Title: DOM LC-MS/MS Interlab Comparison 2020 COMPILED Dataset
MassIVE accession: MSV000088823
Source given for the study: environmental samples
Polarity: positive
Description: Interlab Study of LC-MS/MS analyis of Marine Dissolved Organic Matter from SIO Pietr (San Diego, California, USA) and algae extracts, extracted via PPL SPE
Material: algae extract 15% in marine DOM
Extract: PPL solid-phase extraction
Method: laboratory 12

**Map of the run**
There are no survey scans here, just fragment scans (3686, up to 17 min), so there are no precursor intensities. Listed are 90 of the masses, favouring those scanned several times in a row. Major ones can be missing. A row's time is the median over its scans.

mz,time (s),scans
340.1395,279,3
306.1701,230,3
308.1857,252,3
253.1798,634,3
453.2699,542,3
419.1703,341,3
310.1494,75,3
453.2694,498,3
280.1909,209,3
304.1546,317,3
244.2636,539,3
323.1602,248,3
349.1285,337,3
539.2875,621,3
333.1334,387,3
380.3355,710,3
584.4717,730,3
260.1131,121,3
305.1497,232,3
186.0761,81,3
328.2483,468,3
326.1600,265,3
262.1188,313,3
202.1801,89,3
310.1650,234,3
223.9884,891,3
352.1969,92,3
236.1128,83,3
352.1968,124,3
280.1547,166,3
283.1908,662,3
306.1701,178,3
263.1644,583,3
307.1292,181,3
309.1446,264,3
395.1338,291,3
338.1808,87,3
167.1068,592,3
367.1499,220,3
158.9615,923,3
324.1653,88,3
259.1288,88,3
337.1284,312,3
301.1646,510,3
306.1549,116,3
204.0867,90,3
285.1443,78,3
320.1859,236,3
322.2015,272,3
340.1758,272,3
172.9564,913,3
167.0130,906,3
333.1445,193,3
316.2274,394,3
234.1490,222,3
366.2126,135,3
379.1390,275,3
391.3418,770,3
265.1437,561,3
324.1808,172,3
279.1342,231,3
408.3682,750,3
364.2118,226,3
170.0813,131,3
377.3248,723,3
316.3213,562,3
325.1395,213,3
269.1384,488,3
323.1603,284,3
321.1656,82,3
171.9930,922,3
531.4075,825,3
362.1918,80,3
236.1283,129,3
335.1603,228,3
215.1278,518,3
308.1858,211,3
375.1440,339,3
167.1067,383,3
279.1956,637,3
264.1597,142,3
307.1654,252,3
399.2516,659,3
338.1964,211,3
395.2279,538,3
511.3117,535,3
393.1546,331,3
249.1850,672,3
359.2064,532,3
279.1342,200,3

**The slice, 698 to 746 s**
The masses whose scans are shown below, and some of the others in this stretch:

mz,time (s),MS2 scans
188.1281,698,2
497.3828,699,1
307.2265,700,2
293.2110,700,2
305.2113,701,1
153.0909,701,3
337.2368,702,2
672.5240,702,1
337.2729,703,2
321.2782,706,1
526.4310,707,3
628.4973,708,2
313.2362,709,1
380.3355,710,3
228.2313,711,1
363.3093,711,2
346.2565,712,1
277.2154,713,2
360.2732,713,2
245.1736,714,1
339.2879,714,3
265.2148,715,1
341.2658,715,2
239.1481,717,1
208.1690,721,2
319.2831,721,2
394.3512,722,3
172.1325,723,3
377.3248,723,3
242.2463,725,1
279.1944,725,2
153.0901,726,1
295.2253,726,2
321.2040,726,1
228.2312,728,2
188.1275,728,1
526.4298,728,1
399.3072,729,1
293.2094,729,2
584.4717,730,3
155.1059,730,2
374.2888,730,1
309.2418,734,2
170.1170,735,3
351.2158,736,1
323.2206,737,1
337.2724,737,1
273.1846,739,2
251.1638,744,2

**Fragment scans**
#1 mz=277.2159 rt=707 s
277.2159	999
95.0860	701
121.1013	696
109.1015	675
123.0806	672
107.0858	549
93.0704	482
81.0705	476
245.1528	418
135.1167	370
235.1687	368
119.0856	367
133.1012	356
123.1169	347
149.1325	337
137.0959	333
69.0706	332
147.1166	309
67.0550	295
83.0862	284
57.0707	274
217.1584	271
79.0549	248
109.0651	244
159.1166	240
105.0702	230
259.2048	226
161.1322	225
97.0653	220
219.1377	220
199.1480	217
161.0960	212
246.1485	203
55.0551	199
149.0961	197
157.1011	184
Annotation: Ion formula C18H29O2+; adduct and structure open.
Peak assignments: m/z 55.0551 C4H7+ | m/z 57.0707 C4H9+ | m/z 67.0550 C5H7+ | m/z 69.0706 C5H9+ | m/z 79.0549 C6H7+ | m/z 81.0705 C6H9+ | m/z 83.0862 C6H11+ | m/z 93.0704 C7H9+ | m/z 95.0860 C7H11+ | m/z 97.0653 C6H9O+ | m/z 105.0702 C8H9+ | m/z 107.0858 C8H11+ | m/z 109.0651 C7H9O+ | m/z 109.1015 C8H13+ | m/z 119.0856 C9H11+ | m/z 123.1169 C9H15+ | m/z 135.1167 C10H15+ | m/z 137.0959 C9H13O+ | m/z 147.1166 C11H15+ | m/z 149.0961 C10H13O+ | m/z 149.1325 C11H17+ | m/z 159.1166 C12H15+ | m/z 161.0960 C11H13O+ | m/z 161.1322 C12H17+ | m/z 199.1480 C15H19+ | m/z 219.1377 C14H19O2+ (loss of C4H10) | m/z 277.2159 C18H29O2+ precursor

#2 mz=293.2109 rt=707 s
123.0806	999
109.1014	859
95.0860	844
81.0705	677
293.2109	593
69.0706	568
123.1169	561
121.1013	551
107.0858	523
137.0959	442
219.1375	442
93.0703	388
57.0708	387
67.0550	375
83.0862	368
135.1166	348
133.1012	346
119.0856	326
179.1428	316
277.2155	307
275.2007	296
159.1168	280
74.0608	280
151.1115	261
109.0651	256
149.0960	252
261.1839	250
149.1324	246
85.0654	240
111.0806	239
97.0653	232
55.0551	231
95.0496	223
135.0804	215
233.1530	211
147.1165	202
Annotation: Tentative composition C18H29O3+.
Peak assignments: m/z 55.0551 C4H7+ | m/z 57.0708 C4H9+ | m/z 67.0550 C5H7+ | m/z 69.0706 C5H9+ | m/z 81.0705 C6H9+ | m/z 83.0862 C6H11+ | m/z 85.0654 C5H9O+ | m/z 93.0703 C7H9+ | m/z 95.0496 C6H7O+ | m/z 95.0860 C7H11+ | m/z 97.0653 C6H9O+ | m/z 107.0858 C8H11+ | m/z 109.0651 C7H9O+ | m/z 109.1014 C8H13+ | m/z 111.0806 C7H11O+ | m/z 119.0856 C9H11+ | m/z 123.1169 C9H15+ | m/z 135.0804 C9H11O+ | m/z 135.1166 C10H15+ | m/z 137.0959 C9H13O+ | m/z 147.1165 C11H15+ | m/z 149.0960 C10H13O+ | m/z 149.1324 C11H17+ | m/z 151.1115 C10H15O+ | m/z 159.1168 C12H15+ | m/z 179.1428 C12H19O+ | m/z 275.2007 C18H27O2+ (loss of H2O) | m/z 293.2109 C18H29O3+ precursor

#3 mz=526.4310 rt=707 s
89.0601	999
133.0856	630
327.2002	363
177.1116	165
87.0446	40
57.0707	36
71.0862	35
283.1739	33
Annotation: C27H60NO8+; most likely C27H56O8 as [M+NH4]+. No structure assigned. Likely class: Organooxygen compounds.
Candidates for C27H56O8 [M+NH4]+, with the chance of each: CCCCCCCCCCCCCOCCOCCOCCOCCOCCOCCOCCO, p=0.19 | CCCCCCCCCCCC(C)OCCOCCOCCOCCOCCOCCOCCO (in silico), p=0.10 | not listed, p=0.71

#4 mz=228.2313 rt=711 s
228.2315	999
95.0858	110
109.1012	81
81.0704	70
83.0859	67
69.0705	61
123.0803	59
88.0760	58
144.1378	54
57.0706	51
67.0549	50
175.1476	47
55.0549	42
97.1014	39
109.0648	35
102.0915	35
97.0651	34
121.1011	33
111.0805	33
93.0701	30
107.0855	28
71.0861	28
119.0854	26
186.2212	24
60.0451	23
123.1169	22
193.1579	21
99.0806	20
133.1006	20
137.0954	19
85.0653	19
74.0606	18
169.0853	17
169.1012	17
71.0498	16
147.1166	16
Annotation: C14H30NO+; most likely C14H29NO as [M+H]+. No structure assigned.
Peak assignments: m/z 55.0549 C4H7+ | m/z 57.0706 C4H9+ | m/z 60.0451 C2H6NO+ | m/z 67.0549 C5H7+ | m/z 69.0705 C5H9+ | m/z 71.0498 C4H7O+ | m/z 71.0861 C5H11+ | m/z 74.0606 C3H8NO+ | m/z 81.0704 C6H9+ | m/z 83.0859 C6H11+ | m/z 85.0653 C5H9O+ | m/z 88.0760 C4H10NO+ | m/z 93.0701 C7H9+ | m/z 95.0858 C7H11+ | m/z 97.0651 C6H9O+ | m/z 97.1014 C7H13+ | m/z 99.0806 C6H11O+ | m/z 102.0915 C5H12NO+ | m/z 107.0855 C8H11+ | m/z 109.1012 C8H13+ | m/z 111.0805 C7H11O+ | m/z 123.1169 C9H15+ | m/z 144.1378 C8H18NO+ (loss of C6H12) | m/z 228.2315 C14H30NO+ precursor
Candidates for C14H29NO [M+H]+, with the chance of each: 2-aminotetradec-3-en-1-ol, CCCCCCCCCCC=CC(N)CO, p=0.13 | not listed, p=0.87

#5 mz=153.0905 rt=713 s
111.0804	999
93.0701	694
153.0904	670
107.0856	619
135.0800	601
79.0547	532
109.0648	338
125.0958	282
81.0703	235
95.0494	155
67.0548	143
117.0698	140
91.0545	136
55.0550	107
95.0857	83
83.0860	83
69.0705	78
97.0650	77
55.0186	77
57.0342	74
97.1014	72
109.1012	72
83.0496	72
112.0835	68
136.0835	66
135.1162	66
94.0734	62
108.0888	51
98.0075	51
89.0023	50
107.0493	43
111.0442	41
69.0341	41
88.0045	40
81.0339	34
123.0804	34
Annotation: Ion formula C9H13O2+; adduct and structure open.
Peak assignments: m/z 55.0186 C3H3O+ (loss of C6H10O) | m/z 55.0550 C4H7+ (loss of C5H6O2) | m/z 57.0342 C3H5O+ (loss of C6H8O) | m/z 67.0548 C5H7+ (loss of C4H6O2) | m/z 69.0341 C4H5O+ (loss of C5H8O) | m/z 69.0705 C5H9+ (loss of C4H4O2) | m/z 79.0547 C6H7+ (loss of C3H6O2) | m/z 81.0703 C6H9+ (loss of C3H4O2) | m/z 83.0496 C5H7O+ (loss of C4H6O) | m/z 83.0860 C6H11+ (loss of C3H2O2) | m/z 91.0545 C7H7+ (loss of C2H6O2) | m/z 93.0701 C7H9+ (loss of C2H4O2) | m/z 95.0494 C6H7O+ (loss of C3H6O) | m/z 95.0857 C7H11+ (loss of C2H2O2) | m/z 97.0650 C6H9O+ (loss of C3H4O) | m/z 97.1014 C7H13+ (loss of C2O2) | m/z 107.0493 C7H7O+ (loss of C2H6O) | m/z 107.0856 C8H11+ (loss of CH2O2) | m/z 109.0648 C7H9O+ (loss of C2H4O) | m/z 109.1012 C8H13+ (loss of CO2) | m/z 111.0442 C6H7O2+ (loss of C3H6) | m/z 111.0804 C7H11O+ (loss of C2H2O) | m/z 117.0698 C9H9+ (loss of 2 H2O) | m/z 125.0958 C8H13O+ (loss of CO) | m/z 135.0800 C9H11O+ (loss of H2O) | m/z 153.0904 C9H13O2+ precursor

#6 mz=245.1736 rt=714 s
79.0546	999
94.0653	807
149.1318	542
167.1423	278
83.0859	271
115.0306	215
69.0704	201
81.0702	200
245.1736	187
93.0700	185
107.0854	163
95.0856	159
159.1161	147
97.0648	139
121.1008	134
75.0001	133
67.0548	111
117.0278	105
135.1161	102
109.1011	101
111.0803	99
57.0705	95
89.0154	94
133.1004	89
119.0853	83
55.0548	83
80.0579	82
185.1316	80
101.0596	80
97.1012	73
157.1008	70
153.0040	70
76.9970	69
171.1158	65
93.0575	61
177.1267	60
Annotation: Ion formula C13H25O4+; adduct and structure open. Possibly formed in the source.
Peak assignments: m/z 55.0548 C4H7+ | m/z 57.0705 C4H9+ | m/z 67.0548 C5H7+ | m/z 69.0704 C5H9+ | m/z 79.0546 C6H7+ | m/z 81.0702 C6H9+ | m/z 83.0859 C6H11+ | m/z 93.0700 C7H9+ | m/z 95.0856 C7H11+ | m/z 97.0648 C6H9O+ | m/z 97.1012 C7H13+ | m/z 101.0596 C5H9O2+ | m/z 107.0854 C8H11+ | m/z 109.1011 C8H13+ | m/z 111.0803 C7H11O+ | m/z 119.0853 C9H11+ | m/z 157.1008 C12H13+ | m/z 245.1736 C13H25O4+ precursor

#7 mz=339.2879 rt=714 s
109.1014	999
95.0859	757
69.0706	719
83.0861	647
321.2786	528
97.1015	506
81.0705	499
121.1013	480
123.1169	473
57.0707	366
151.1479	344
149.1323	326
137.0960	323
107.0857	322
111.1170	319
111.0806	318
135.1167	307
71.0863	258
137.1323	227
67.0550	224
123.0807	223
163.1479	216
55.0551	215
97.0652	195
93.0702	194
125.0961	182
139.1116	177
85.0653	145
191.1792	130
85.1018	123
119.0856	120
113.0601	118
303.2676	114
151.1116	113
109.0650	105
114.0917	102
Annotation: Ion formula C21H39O3+; adduct and structure open.
Peak assignments: m/z 55.0551 C4H7+ | m/z 57.0707 C4H9+ | m/z 67.0550 C5H7+ | m/z 69.0706 C5H9+ | m/z 71.0863 C5H11+ | m/z 81.0705 C6H9+ | m/z 83.0861 C6H11+ | m/z 85.0653 C5H9O+ | m/z 85.1018 C6H13+ | m/z 93.0702 C7H9+ | m/z 95.0859 C7H11+ | m/z 97.0652 C6H9O+ | m/z 97.1015 C7H13+ | m/z 107.0857 C8H11+ | m/z 109.0650 C7H9O+ | m/z 109.1014 C8H13+ | m/z 111.0806 C7H11O+ | m/z 111.1170 C8H15+ | m/z 113.0601 C6H9O2+ | m/z 119.0856 C9H11+ | m/z 123.1169 C9H15+ | m/z 125.0961 C8H13O+ | m/z 135.1167 C10H15+ | m/z 137.0960 C9H13O+ | m/z 137.1323 C10H17+ | m/z 139.1116 C9H15O+ | m/z 149.1323 C11H17+ | m/z 151.1116 C10H15O+ | m/z 151.1479 C11H19+ | m/z 163.1479 C12H19+ | m/z 191.1792 C14H23+ | m/z 321.2786 C21H37O2+ (loss of H2O)

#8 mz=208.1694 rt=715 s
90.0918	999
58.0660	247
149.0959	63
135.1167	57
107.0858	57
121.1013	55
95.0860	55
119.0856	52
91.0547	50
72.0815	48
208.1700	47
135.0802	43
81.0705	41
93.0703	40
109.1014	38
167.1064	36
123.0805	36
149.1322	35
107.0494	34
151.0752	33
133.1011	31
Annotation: Ion formula C13H22NO+; adduct and structure open. This ion alone may not settle the call.
Peak assignments: m/z 58.0660 C3H8N+ | m/z 72.0815 C4H10N+ | m/z 81.0705 C6H9+ | m/z 90.0918 C4H12NO+ | m/z 91.0547 C7H7+ | m/z 93.0703 C7H9+ | m/z 95.0860 C7H11+ | m/z 107.0858 C8H11+ | m/z 119.0856 C9H11+ (loss of C4H11NO) | m/z 135.0802 C9H11O+ (loss of C4H11N) | m/z 135.1167 C10H15+ (loss of C3H7NO) | m/z 149.0959 C10H13O+ (loss of C3H9N) | m/z 208.1700 C13H22NO+ precursor

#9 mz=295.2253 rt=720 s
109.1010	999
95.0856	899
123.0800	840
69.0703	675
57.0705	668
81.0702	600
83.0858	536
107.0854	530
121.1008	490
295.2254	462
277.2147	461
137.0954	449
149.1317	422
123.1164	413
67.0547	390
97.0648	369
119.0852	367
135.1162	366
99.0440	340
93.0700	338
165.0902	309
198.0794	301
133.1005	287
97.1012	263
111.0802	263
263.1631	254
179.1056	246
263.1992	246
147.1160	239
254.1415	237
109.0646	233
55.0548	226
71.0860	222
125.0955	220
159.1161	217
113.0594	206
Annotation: Ion formula C18H31O3+; adduct and structure open.
Peak assignments: m/z 55.0548 C4H7+ | m/z 57.0705 C4H9+ | m/z 67.0547 C5H7+ | m/z 69.0703 C5H9+ | m/z 71.0860 C5H11+ | m/z 81.0702 C6H9+ | m/z 83.0858 C6H11+ | m/z 93.0700 C7H9+ | m/z 95.0856 C7H11+ | m/z 97.0648 C6H9O+ | m/z 97.1012 C7H13+ | m/z 99.0440 C5H7O2+ | m/z 107.0854 C8H11+ | m/z 109.0646 C7H9O+ | m/z 109.1010 C8H13+ | m/z 111.0802 C7H11O+ | m/z 113.0594 C6H9O2+ | m/z 119.0852 C9H11+ | m/z 123.1164 C9H15+ | m/z 125.0955 C8H13O+ | m/z 295.2254 C18H31O3+ precursor

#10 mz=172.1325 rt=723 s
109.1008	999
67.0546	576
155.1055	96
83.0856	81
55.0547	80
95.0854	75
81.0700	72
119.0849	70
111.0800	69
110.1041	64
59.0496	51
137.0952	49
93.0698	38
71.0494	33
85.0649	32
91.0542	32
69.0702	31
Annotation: Ion formula C9H18NO2+; adduct and structure open.
Peak assignments: m/z 55.0547 C4H7+ | m/z 59.0496 C3H7O+ | m/z 67.0546 C5H7+ | m/z 81.0700 C6H9+ (loss of C3H9NO2) | m/z 83.0856 C6H11+ (loss of C3H7NO2) | m/z 95.0854 C7H11+ (loss of C2H7NO2) | m/z 109.1008 C8H13+ (loss of CH5NO2) | m/z 111.0800 C7H11O+ (loss of C2H7NO)

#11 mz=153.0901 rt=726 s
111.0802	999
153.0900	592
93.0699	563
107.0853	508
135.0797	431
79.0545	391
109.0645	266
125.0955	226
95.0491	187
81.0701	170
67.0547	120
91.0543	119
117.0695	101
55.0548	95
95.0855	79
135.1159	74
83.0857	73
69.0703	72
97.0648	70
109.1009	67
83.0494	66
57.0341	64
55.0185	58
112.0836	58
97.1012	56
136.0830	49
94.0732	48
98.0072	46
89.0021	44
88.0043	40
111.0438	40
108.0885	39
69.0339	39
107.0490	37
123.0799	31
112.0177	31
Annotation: Ion formula C9H13O2+; adduct and structure open.
Peak assignments: m/z 55.0185 C3H3O+ (loss of C6H10O) | m/z 55.0548 C4H7+ (loss of C5H6O2) | m/z 57.0341 C3H5O+ (loss of C6H8O) | m/z 67.0547 C5H7+ (loss of C4H6O2) | m/z 69.0703 C5H9+ (loss of C4H4O2) | m/z 79.0545 C6H7+ (loss of C3H6O2) | m/z 81.0701 C6H9+ (loss of C3H4O2) | m/z 83.0494 C5H7O+ (loss of C4H6O) | m/z 83.0857 C6H11+ (loss of C3H2O2) | m/z 91.0543 C7H7+ (loss of C2H6O2) | m/z 93.0699 C7H9+ (loss of C2H4O2) | m/z 95.0491 C6H7O+ (loss of C3H6O) | m/z 95.0855 C7H11+ (loss of C2H2O2) | m/z 97.0648 C6H9O+ (loss of C3H4O) | m/z 97.1012 C7H13+ (loss of C2O2) | m/z 107.0853 C8H11+ (loss of CH2O2) | m/z 109.0645 C7H9O+ (loss of C2H4O) | m/z 109.1009 C8H13+ (loss of CO2) | m/z 111.0802 C7H11O+ (loss of C2H2O) | m/z 117.0695 C9H9+ (loss of 2 H2O) | m/z 125.0955 C8H13O+ (loss of CO) | m/z 153.0900 C9H13O2+ precursor

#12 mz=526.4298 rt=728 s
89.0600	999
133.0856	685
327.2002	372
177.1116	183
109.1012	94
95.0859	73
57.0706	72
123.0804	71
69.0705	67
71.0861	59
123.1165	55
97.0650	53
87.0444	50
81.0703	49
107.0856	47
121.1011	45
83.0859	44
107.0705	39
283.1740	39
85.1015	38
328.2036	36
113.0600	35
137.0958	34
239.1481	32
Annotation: C27H60NO8+; most likely C27H56O8 as [M+NH4]+. No structure assigned. Likely class: Organooxygen compounds.
Peak assignments: m/z 57.0706 C4H9+ | m/z 69.0705 C5H9+ | m/z 71.0861 C5H11+ | m/z 81.0703 C6H9+ | m/z 83.0859 C6H11+ | m/z 87.0444 C4H7O2+ | m/z 95.0859 C7H11+ | m/z 97.0650 C6H9O+ | m/z 107.0856 C8H11+ | m/z 109.1012 C8H13+ | m/z 123.1165 C9H15+
Candidates for C27H56O8 [M+NH4]+, with the chance of each: CCCCCCCCCCCCCOCCOCCOCCOCCOCCOCCOCCO, p=0.19 | CCCCCCCCCCCC(C)OCCOCCOCCOCCOCCOCCOCCO (in silico), p=0.10 | not listed, p=0.71

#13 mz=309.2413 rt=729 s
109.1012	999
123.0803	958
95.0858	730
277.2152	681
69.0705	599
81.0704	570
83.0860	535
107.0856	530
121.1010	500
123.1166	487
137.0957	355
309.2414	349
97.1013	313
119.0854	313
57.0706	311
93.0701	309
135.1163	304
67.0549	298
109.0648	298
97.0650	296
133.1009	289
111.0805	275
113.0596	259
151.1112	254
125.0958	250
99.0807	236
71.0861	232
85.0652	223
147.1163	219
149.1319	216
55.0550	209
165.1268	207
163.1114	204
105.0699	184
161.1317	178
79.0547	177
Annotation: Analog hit: FA 18:3;O | [M+H]+ | delta +14.0157 | +CH2. Likely C19H32O3, observed as [M+H]+. Likely change: one more CH2 (methylated form or homolog). The formula is firmer than the structure.
Peak assignments: m/z 55.0550 C4H7+ | m/z 57.0706 C4H9+ | m/z 67.0549 C5H7+ | m/z 69.0705 C5H9+ | m/z 71.0861 C5H11+ | m/z 79.0547 C6H7+ | m/z 81.0704 C6H9+ | m/z 83.0860 C6H11+ | m/z 85.0652 C5H9O+ | m/z 93.0701 C7H9+ | m/z 95.0858 C7H11+ | m/z 97.0650 C6H9O+ | m/z 97.1013 C7H13+ | m/z 99.0807 C6H11O+ | m/z 105.0699 C8H9+ | m/z 107.0856 C8H11+ | m/z 109.0648 C7H9O+ | m/z 109.1012 C8H13+ | m/z 111.0805 C7H11O+ | m/z 119.0854 C9H11+ | m/z 123.1166 C9H15+ | m/z 125.0958 C8H13O+ | m/z 135.1163 C10H15+ | m/z 137.0957 C9H13O+ | m/z 147.1163 C11H15+ | m/z 163.1114 C11H15O+ | m/z 309.2414 C19H33O3+ precursor

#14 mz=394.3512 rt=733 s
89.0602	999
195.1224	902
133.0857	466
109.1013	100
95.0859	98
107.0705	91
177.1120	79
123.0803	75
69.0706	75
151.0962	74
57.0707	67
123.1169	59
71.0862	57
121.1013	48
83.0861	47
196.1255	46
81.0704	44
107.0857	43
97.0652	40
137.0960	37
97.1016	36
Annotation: C21H48NO5+; most likely C21H44O5 as [M+NH4]+. No structure assigned. Likely class: Organooxygen compounds.
Peak assignments: m/z 57.0707 C4H9+ | m/z 69.0706 C5H9+ | m/z 71.0862 C5H11+ | m/z 81.0704 C6H9+ | m/z 83.0861 C6H11+ | m/z 95.0859 C7H11+ | m/z 107.0705 C4H11O3+ | m/z 107.0857 C8H11+ | m/z 109.1013 C8H13+ | m/z 123.1169 C9H15+ | m/z 151.0962 C6H15O4+ | m/z 195.1224 C8H19O5+
Candidates for C21H44O5 [M+NH4]+, with the chance of each: 2-[2-[2-(2-tridecoxyethoxy)ethoxy]ethoxy]ethanol, CCCCCCCCCCCCCOCCOCCOCCOCCO, p=0.13 | 2-[2-[2-(2-tridecan-7-yloxyethoxy)ethoxy]ethoxy]ethanol, CCCCCCC(CCCCCC)OCCOCCOCCOCCO, p=0.06 | CCCCCCCCCCCC(C)OCCOCCOCCOCCO (in silico), p=0.04 | not listed, p=0.77

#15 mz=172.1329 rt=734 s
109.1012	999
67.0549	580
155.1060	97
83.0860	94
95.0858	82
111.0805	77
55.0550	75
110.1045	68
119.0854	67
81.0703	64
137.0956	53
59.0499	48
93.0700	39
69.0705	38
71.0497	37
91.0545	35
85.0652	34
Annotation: Ion formula C9H18NO2+; adduct and structure open.
Peak assignments: m/z 55.0550 C4H7+ | m/z 59.0499 C3H7O+ | m/z 67.0549 C5H7+ | m/z 81.0703 C6H9+ (loss of C3H9NO2) | m/z 83.0860 C6H11+ (loss of C3H7NO2) | m/z 95.0858 C7H11+ (loss of C2H7NO2) | m/z 109.1012 C8H13+ (loss of CH5NO2) | m/z 111.0805 C7H11O+ (loss of C2H7NO) | m/z 119.0854 C9H11+ (loss of 2 H2O + NH3) | m/z 137.0956 C9H13O+ (loss of H2O + NH3)

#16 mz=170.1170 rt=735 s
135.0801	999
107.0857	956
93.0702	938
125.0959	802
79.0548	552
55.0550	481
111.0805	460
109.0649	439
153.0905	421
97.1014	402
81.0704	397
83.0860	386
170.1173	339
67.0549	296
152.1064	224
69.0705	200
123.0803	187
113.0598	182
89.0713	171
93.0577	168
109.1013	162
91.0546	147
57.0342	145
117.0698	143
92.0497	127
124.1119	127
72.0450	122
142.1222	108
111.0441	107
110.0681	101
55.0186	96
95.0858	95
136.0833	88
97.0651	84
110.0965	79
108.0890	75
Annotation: Ion formula C9H16NO2+; adduct and structure open.
Peak assignments: m/z 55.0186 C3H3O+ | m/z 55.0550 C4H7+ | m/z 57.0342 C3H5O+ | m/z 67.0549 C5H7+ | m/z 69.0705 C5H9+ | m/z 72.0450 C3H6NO+ (loss of C6H10O) | m/z 79.0548 C6H7+ (loss of C3H9NO2) | m/z 81.0704 C6H9+ (loss of C3H7NO2) | m/z 83.0860 C6H11+ (loss of C3H5NO2) | m/z 91.0546 C7H7+ | m/z 92.0497 C6H6N+ | m/z 93.0577 C6H7N+• | m/z 93.0702 C7H9+ (loss of C2H7NO2) | m/z 95.0858 C7H11+ (loss of C2H5NO2) | m/z 97.0651 C6H9O+ (loss of C3H7NO) | m/z 97.1014 C7H13+ (loss of C2H3NO2) | m/z 107.0857 C8H11+ (loss of CH5NO2) | m/z 109.0649 C7H9O+ (loss of C2H7NO) | m/z 109.1013 C8H13+ (loss of CH3NO2) | m/z 110.0965 C7H12N+ (loss of C2H4O2) | m/z 111.0441 C6H7O2+ (loss of C3H9N) | m/z 111.0805 C7H11O+ (loss of C2H5NO) | m/z 113.0598 C6H9O2+ (loss of C3H7N) | m/z 117.0698 C9H9+ (loss of 2 H2O + NH3) | m/z 124.1119 C8H14N+ (loss of CH2O2) | m/z 125.0959 C8H13O+ (loss of CH3NO) | m/z 135.0801 C9H11O+ (loss of H2O + NH3) | m/z 142.1222 C8H16NO+ (loss of CO) | m/z 170.1173 C9H16NO2+ precursor

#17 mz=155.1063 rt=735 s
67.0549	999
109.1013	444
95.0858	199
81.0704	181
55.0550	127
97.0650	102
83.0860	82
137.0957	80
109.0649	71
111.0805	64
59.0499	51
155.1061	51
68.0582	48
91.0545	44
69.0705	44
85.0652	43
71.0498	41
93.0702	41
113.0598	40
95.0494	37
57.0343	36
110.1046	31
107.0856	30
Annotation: C9H15O2+; most likely C9H14O2 as [M+H]+. No structure assigned.
Peak assignments: m/z 55.0550 C4H7+ | m/z 59.0499 C3H7O+ (loss of C6H8O) | m/z 67.0549 C5H7+ (loss of C4H8O2) | m/z 69.0705 C5H9+ (loss of C4H6O2) | m/z 71.0498 C4H7O+ (loss of C5H8O) | m/z 81.0704 C6H9+ (loss of C3H6O2) | m/z 83.0860 C6H11+ (loss of C3H4O2) | m/z 85.0652 C5H9O+ (loss of C4H6O) | m/z 91.0545 C7H7+ | m/z 93.0702 C7H9+ (loss of C2H6O2) | m/z 95.0858 C7H11+ (loss of C2H4O2) | m/z 97.0650 C6H9O+ (loss of C3H6O) | m/z 109.0649 C7H9O+ (loss of C2H6O) | m/z 109.1013 C8H13+ (loss of CH2O2) | m/z 111.0805 C7H11O+ (loss of C2H4O) | m/z 137.0957 C9H13O+ (loss of H2O) | m/z 155.1061 C9H15O2+ precursor

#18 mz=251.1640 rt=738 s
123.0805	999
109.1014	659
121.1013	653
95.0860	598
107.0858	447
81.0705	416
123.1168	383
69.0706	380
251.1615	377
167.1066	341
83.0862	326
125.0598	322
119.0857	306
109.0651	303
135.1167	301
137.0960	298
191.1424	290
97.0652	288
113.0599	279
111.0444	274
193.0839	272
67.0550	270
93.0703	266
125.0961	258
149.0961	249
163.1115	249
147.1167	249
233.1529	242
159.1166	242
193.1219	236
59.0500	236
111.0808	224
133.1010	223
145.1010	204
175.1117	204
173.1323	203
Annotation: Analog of Nootkatone (C=C(C)C1CCC2=CC(=O)CC(C)C2(C)C1); mass difference +31.9898, +O2. That gives C15H22O3 ([M+H]+). Treat the relationship as a lead only.
Peak assignments: m/z 67.0550 C5H7+ | m/z 69.0706 C5H9+ | m/z 81.0705 C6H9+ | m/z 83.0862 C6H11+ | m/z 93.0703 C7H9+ | m/z 95.0860 C7H11+ | m/z 97.0652 C6H9O+ | m/z 107.0858 C8H11+ | m/z 109.0651 C7H9O+ | m/z 109.1014 C8H13+ | m/z 111.0444 C6H7O2+ | m/z 111.0808 C7H11O+ | m/z 113.0599 C6H9O2+ | m/z 119.0857 C9H11+ | m/z 123.1168 C9H15+ | m/z 125.0598 C7H9O2+ | m/z 125.0961 C8H13O+ | m/z 135.1167 C10H15+ | m/z 137.0960 C9H13O+ | m/z 145.1010 C11H13+ | m/z 147.1167 C11H15+ | m/z 149.0961 C10H13O+ | m/z 159.1166 C12H15+ (loss of C3H8O3) | m/z 163.1115 C11H15O+ (loss of C4H8O2) | m/z 167.1066 C10H15O2+ (loss of C5H8O) | m/z 173.1323 C13H17+ (loss of C2H6O3) | m/z 193.1219 C12H17O2+ (loss of C3H6O)

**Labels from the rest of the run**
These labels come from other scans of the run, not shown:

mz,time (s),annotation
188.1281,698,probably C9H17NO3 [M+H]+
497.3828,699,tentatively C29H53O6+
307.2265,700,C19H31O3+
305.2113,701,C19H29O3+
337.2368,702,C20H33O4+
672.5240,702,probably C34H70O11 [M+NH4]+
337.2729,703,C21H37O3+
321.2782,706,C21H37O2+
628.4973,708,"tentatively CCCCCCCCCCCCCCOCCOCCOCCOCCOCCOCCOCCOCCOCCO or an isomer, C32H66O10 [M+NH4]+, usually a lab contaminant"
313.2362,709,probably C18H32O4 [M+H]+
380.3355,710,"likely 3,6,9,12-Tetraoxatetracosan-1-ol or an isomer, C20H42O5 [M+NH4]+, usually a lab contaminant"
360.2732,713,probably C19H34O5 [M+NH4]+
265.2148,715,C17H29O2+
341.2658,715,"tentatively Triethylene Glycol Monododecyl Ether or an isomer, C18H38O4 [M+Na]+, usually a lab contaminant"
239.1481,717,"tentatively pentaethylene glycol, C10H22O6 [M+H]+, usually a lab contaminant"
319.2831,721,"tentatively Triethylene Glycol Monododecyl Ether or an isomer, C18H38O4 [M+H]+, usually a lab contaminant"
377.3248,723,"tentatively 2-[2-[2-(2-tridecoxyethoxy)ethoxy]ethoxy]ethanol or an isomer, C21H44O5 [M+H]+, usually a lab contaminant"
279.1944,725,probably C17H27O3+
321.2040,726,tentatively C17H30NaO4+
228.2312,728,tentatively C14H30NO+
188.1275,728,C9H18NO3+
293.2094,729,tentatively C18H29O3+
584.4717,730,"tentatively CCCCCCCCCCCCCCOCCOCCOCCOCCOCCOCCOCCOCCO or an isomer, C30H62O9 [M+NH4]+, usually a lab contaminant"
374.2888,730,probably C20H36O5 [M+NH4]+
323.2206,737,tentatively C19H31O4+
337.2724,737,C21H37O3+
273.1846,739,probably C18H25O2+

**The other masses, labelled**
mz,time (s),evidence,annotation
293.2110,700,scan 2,tentatively C18H29O3+
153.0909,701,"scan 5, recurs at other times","C9H13O2+ (perhaps background, or a peak's tail)"
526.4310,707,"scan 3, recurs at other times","probably C27H56O8 [M+NH4]+ (perhaps background, or a peak's tail)"
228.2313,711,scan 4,probably C14H29NO [M+H]+
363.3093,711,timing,"probably [M+H]+ of the molecule that gives 380.3355 (likely 3,6,9,12-Tetraoxatetracosan-1-ol or an isomer), usually a lab contaminant"
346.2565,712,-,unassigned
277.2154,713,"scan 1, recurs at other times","C18H29O2+ (perhaps background, or a peak's tail)"
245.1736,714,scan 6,probably C13H25O4+
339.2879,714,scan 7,C21H39O3+
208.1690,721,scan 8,probably C13H22NO+
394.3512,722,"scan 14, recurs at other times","probably C21H44O5 [M+NH4]+ (perhaps background, or a peak's tail)"
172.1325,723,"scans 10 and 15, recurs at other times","C9H18NO2+ (perhaps background, or a peak's tail)"
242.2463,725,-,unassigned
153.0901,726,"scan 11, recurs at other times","C9H13O2+ (perhaps background, or a peak's tail)"
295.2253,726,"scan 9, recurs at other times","C18H31O3+ (perhaps background, or a peak's tail)"
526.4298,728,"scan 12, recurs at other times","probably C27H56O8 [M+NH4]+ (perhaps background, or a peak's tail)"
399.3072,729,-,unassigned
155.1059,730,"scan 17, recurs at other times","probably C9H14O2 [M+H]+ (perhaps background, or a peak's tail)"
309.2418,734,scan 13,probably C19H32O3 [M+H]+
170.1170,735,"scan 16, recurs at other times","C9H16NO2+ (perhaps background, or a peak's tail)"
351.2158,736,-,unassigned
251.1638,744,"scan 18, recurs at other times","probably C15H22O3 [M+H]+ (perhaps background, or a peak's tail)"

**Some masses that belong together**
- At 710 s, 2 masses probably come from one molecule, likely 3,6,9,12-Tetraoxatetracosan-1-ol or an isomer (C20H42O5), usually a lab contaminant: 380.3355 [M+NH4]+ and 363.3093 [M+H]+.